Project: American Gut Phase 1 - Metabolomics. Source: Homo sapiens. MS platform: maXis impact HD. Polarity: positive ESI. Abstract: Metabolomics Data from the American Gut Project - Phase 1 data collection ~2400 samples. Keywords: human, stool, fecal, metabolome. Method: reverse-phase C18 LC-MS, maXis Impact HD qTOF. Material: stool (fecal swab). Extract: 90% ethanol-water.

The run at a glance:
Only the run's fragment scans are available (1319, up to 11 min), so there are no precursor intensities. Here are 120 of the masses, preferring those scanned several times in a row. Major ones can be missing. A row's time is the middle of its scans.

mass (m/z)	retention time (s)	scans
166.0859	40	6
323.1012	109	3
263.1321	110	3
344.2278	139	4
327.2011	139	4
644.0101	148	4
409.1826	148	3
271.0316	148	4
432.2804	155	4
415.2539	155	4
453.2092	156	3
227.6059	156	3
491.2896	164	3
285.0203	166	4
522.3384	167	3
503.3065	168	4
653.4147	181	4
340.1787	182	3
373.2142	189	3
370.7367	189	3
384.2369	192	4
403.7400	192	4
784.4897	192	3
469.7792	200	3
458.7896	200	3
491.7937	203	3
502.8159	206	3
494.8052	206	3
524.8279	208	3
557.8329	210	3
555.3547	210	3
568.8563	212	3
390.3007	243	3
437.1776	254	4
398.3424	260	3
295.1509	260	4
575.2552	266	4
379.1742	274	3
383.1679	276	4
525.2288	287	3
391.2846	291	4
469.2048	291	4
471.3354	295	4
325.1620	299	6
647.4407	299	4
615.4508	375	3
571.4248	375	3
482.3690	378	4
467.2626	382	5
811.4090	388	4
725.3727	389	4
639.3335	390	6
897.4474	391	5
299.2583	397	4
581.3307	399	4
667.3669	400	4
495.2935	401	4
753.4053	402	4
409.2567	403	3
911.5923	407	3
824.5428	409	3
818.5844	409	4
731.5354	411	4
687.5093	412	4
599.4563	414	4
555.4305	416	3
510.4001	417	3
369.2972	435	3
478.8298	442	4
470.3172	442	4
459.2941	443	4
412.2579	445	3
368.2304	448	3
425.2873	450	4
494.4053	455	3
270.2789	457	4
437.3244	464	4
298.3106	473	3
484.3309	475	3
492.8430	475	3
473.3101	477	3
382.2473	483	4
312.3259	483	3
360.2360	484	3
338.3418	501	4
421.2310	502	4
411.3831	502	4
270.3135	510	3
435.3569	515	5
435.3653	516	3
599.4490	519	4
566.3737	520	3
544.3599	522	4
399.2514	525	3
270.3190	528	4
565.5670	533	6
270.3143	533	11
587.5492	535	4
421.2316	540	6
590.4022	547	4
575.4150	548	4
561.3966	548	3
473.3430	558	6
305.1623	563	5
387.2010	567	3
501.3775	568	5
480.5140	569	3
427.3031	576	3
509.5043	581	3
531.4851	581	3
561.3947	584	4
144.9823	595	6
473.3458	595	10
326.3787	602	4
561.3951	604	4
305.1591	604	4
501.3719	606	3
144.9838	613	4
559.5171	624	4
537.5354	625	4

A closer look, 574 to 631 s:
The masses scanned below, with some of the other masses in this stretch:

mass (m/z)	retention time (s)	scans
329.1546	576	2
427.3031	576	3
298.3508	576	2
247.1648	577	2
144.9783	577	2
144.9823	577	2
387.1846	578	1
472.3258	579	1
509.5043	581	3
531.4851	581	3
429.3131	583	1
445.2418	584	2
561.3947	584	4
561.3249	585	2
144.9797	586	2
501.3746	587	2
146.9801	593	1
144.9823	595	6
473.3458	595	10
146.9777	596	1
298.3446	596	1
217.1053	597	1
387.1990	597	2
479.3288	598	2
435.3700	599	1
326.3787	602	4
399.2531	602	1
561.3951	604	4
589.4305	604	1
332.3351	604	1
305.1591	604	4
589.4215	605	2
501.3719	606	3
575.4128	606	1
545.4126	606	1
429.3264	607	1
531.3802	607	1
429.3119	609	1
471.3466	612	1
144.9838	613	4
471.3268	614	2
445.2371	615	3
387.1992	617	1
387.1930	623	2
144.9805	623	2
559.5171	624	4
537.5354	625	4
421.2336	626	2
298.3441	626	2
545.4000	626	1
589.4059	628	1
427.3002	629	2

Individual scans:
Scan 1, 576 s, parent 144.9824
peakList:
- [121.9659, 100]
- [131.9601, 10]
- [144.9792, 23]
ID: Ion formula probably C5H2N2NaS+. Much of the strong signal is not assigned to this ion.

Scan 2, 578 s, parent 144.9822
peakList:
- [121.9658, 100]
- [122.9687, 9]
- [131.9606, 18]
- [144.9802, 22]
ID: Likely inorganic or metal-containing ion. (p = 0.80)

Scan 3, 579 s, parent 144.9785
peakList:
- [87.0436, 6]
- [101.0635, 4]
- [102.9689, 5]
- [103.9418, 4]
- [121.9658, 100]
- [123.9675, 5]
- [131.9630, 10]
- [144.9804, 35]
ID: Likely inorganic or metal-containing ion. (p = 0.80)

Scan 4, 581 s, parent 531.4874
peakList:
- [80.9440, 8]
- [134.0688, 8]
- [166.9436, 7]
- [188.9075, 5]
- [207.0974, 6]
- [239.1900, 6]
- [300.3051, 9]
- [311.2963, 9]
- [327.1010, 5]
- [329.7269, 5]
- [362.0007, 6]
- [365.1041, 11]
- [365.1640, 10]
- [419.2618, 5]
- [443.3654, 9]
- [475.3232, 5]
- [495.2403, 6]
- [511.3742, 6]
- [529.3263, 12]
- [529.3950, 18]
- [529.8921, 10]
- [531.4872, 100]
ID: Ion formula probably C32H64N2NaO2+. This ion alone may not settle the call.

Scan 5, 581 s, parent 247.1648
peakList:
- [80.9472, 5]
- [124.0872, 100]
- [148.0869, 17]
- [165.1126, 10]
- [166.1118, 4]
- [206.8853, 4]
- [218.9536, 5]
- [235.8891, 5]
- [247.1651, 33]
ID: Ion formula probably C12H19N6+. (p = 0.74).
Fragment ions: 247.1651: precursor; 165.1126: C8H13N4+; 148.0869: C8H10N3+; 124.0872: C6H10N3+

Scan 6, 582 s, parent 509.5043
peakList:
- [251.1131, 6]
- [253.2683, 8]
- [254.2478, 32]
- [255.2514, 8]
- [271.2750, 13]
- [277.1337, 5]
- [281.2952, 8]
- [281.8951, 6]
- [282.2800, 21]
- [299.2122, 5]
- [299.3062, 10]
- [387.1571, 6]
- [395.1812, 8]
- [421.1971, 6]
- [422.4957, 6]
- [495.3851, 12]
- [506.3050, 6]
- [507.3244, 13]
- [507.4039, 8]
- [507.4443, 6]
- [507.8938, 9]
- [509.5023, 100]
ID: Ion formula probably C32H65N2O2+. A better scan would help confirm this.

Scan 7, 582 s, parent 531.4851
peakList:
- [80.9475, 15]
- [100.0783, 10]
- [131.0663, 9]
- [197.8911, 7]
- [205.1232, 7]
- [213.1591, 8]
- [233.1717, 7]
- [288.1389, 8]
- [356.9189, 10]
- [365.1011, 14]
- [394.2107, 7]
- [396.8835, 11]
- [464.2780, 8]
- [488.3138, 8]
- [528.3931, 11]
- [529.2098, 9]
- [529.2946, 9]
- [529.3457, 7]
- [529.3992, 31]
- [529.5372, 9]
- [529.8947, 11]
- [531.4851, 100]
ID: Ion formula probably C32H64N2NaO2+. This ion alone may not settle the call.

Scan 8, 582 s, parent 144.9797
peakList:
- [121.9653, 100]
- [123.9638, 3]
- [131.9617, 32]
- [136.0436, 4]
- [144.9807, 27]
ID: Likely inorganic or metal-containing ion. A better scan would help confirm this. (p = 0.73)

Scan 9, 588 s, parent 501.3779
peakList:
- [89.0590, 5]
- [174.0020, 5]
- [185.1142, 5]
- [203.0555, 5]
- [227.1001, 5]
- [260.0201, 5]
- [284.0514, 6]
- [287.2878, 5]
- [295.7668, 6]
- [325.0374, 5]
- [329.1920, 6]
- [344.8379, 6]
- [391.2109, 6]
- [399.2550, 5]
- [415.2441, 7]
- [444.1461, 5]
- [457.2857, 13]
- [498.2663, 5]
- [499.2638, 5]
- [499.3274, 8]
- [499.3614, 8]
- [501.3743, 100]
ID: Low-mass fragments fit 89.0590 C4H9O2+.

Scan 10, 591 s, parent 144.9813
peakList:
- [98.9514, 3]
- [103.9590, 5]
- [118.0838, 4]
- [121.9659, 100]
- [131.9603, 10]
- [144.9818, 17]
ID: Likely inorganic or metal-containing ion. (p = 0.80)

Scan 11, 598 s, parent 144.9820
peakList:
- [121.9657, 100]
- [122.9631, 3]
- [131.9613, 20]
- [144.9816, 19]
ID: Likely inorganic or metal-containing ion. (p = 0.80)

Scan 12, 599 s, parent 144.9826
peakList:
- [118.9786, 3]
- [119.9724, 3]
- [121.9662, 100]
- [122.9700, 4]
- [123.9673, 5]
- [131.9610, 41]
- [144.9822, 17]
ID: Likely inorganic or metal-containing ion. (p = 0.80)

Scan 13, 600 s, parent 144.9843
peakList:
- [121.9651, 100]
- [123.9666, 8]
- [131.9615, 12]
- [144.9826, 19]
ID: Likely inorganic or metal-containing ion. (p = 0.80)

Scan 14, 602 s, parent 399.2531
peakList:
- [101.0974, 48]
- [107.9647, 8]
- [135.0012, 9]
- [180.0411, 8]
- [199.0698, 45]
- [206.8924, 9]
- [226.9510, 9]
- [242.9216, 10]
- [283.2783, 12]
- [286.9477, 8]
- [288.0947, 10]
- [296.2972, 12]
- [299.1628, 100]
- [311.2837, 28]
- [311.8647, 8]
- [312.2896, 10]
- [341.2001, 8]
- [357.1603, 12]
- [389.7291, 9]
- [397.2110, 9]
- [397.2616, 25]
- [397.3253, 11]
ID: Composition C18H40O7P+; not identified further. A better scan would help confirm this.

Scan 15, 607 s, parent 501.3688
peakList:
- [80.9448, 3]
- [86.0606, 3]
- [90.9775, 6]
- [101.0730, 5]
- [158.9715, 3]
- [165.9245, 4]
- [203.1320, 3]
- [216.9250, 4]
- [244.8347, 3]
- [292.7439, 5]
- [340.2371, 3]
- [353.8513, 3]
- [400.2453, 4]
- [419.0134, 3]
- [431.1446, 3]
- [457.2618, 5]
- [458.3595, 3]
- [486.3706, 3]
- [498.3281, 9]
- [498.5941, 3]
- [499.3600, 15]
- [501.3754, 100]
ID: Low-mass fragments fit 86.0606 C4H8NO+.

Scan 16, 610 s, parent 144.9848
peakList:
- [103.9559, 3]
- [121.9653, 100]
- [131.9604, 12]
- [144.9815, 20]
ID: Likely inorganic or metal-containing ion. A better scan would help confirm this. (p = 0.56)

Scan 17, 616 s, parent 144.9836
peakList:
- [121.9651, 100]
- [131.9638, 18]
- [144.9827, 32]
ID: Likely inorganic or metal-containing ion. (p = 0.80)

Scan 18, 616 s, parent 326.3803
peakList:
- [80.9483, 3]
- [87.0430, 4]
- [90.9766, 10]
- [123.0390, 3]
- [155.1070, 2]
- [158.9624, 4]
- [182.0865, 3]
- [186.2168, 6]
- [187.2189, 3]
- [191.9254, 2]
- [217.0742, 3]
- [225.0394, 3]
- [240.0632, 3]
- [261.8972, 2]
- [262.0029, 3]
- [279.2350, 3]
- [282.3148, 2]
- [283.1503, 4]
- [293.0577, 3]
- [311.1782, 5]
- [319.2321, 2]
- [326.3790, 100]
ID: Low-mass fragments fit 87.0430 C4H7O2+.

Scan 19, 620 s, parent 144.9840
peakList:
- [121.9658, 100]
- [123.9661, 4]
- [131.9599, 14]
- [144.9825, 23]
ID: Likely inorganic or metal-containing ion. (p = 0.80)

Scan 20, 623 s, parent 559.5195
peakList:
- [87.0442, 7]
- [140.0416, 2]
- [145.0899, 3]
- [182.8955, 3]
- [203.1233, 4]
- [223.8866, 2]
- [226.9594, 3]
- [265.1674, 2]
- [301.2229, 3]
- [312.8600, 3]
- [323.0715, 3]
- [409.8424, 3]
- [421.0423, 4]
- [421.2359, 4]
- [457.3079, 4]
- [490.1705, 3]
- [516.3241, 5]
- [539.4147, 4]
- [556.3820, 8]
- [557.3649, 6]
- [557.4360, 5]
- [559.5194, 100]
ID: Ion formula probably C34H68N2NaO2+. This ion alone may not settle the call.

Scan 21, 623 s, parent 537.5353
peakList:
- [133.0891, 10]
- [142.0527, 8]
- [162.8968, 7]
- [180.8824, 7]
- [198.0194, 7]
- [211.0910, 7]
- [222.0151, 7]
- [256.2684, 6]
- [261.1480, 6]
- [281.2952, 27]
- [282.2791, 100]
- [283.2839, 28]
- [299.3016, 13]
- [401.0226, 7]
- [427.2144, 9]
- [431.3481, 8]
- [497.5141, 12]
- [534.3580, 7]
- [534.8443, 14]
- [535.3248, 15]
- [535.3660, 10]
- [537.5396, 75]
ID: Tentative formulas, best first: C34H69N2O2+, score 0.12.

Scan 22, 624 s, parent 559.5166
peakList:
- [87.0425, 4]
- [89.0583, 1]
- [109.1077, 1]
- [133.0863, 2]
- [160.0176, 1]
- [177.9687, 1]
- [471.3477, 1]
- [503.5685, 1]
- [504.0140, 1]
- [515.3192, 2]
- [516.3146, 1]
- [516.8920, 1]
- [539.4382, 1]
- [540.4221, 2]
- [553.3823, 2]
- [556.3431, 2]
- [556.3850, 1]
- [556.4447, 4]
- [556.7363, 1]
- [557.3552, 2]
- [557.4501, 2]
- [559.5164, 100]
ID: Ion formula probably C34H68N2NaO2+. This ion alone may not settle the call.

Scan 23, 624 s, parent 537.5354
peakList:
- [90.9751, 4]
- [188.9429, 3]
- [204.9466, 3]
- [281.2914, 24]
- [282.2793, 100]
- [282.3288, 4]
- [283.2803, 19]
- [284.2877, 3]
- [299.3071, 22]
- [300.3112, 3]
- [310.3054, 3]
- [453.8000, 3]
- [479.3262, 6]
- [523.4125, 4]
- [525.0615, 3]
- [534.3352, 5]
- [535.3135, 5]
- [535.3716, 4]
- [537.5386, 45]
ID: Tentatively N-[2-(hexadecanoylamino)ethyl]hexadecanamide, CCCCCCCCCCCCCCCC(=O)NCCNC(=O)CCCCCCCCCCCCCCC or a related isomer (C34H68N2O2, [M+H]+). (p = 0.63). Likely class: Fatty Acyls. A better scan would help confirm this.
Fragment ions: 537.5386: precursor; 282.2793: C18H36NO+

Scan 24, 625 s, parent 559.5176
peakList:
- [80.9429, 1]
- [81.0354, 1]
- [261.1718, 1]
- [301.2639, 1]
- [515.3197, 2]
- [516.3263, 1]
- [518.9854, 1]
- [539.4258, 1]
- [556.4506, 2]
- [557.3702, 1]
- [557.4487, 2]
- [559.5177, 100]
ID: Appears at about the same time as scan 23, and together they fit one molecule, C34H68N2O2, as [M+H]+ there and [M+Na]+ here. That would make the ion C34H68N2NaO2+.

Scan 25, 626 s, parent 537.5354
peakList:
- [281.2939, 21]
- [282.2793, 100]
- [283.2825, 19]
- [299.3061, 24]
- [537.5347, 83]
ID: Tentatively N-[2-(hexadecanoylamino)ethyl]hexadecanamide, CCCCCCCCCCCCCCCC(=O)NCCNC(=O)CCCCCCCCCCCCCCC or a related isomer (C34H68N2O2, [M+H]+). (p = 0.68).
Fragment ions: 537.5347: precursor; 299.3061: C18H39N2O+; 282.2793: C18H36NO+; 281.2939: C18H37N2+

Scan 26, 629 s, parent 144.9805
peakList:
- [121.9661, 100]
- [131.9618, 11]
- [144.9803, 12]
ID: Likely inorganic or metal-containing ion. (p = 0.80)

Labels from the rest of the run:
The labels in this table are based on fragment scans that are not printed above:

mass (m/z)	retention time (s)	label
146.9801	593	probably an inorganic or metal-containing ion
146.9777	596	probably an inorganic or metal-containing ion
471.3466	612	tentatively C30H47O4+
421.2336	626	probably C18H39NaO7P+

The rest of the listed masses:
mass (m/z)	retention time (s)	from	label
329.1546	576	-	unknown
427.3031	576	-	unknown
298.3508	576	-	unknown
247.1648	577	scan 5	tentatively C12H19N6+
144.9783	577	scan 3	probably an inorganic or metal-containing ion
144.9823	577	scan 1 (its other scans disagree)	tentatively C5H2N2NaS+ (the spectrum may be mixed)
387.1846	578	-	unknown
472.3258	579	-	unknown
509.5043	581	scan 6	tentatively C32H65N2O2+
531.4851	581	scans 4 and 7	tentatively C32H64N2NaO2+
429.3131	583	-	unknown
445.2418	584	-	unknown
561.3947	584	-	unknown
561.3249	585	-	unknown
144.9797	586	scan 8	probably an inorganic or metal-containing ion
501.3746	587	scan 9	unknown
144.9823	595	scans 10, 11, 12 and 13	probably an inorganic or metal-containing ion
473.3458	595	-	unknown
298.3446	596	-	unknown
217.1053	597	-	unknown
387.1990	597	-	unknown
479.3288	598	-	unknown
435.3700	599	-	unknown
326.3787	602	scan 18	unknown
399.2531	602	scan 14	probably C18H40O7P+
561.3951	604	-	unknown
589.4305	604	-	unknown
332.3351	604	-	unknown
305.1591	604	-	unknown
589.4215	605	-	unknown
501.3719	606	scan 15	unknown
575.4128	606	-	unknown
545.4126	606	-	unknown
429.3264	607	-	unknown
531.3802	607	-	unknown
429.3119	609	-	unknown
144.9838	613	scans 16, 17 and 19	probably an inorganic or metal-containing ion
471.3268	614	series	likely an ethoxylated polymer, one of a series with steps of C2H4O
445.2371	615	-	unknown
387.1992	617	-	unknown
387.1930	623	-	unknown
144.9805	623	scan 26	probably an inorganic or metal-containing ion
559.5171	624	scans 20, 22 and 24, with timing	probably [M+Na]+ of the molecule that gives 537.5354 (tentatively N-[2-(hexadecanoylamino)ethyl]hexadecanamide or an isomer), usually a lab contaminant
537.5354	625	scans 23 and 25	tentatively N-[2-(hexadecanoylamino)ethyl]hexadecanamide or an isomer, C34H68N2O2 [M+H]+, usually a lab contaminant
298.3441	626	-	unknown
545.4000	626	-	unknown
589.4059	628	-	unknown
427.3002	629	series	likely an ethoxylated polymer, one of a series with steps of C2H4O

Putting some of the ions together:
- At 625 s, 2 masses probably come from one molecule, tentatively N-[2-(hexadecanoylamino)ethyl]hexadecanamide or an isomer (C34H68N2O2), usually a lab contaminant: 537.5354 [M+H]+ and 559.5171 [M+Na]+.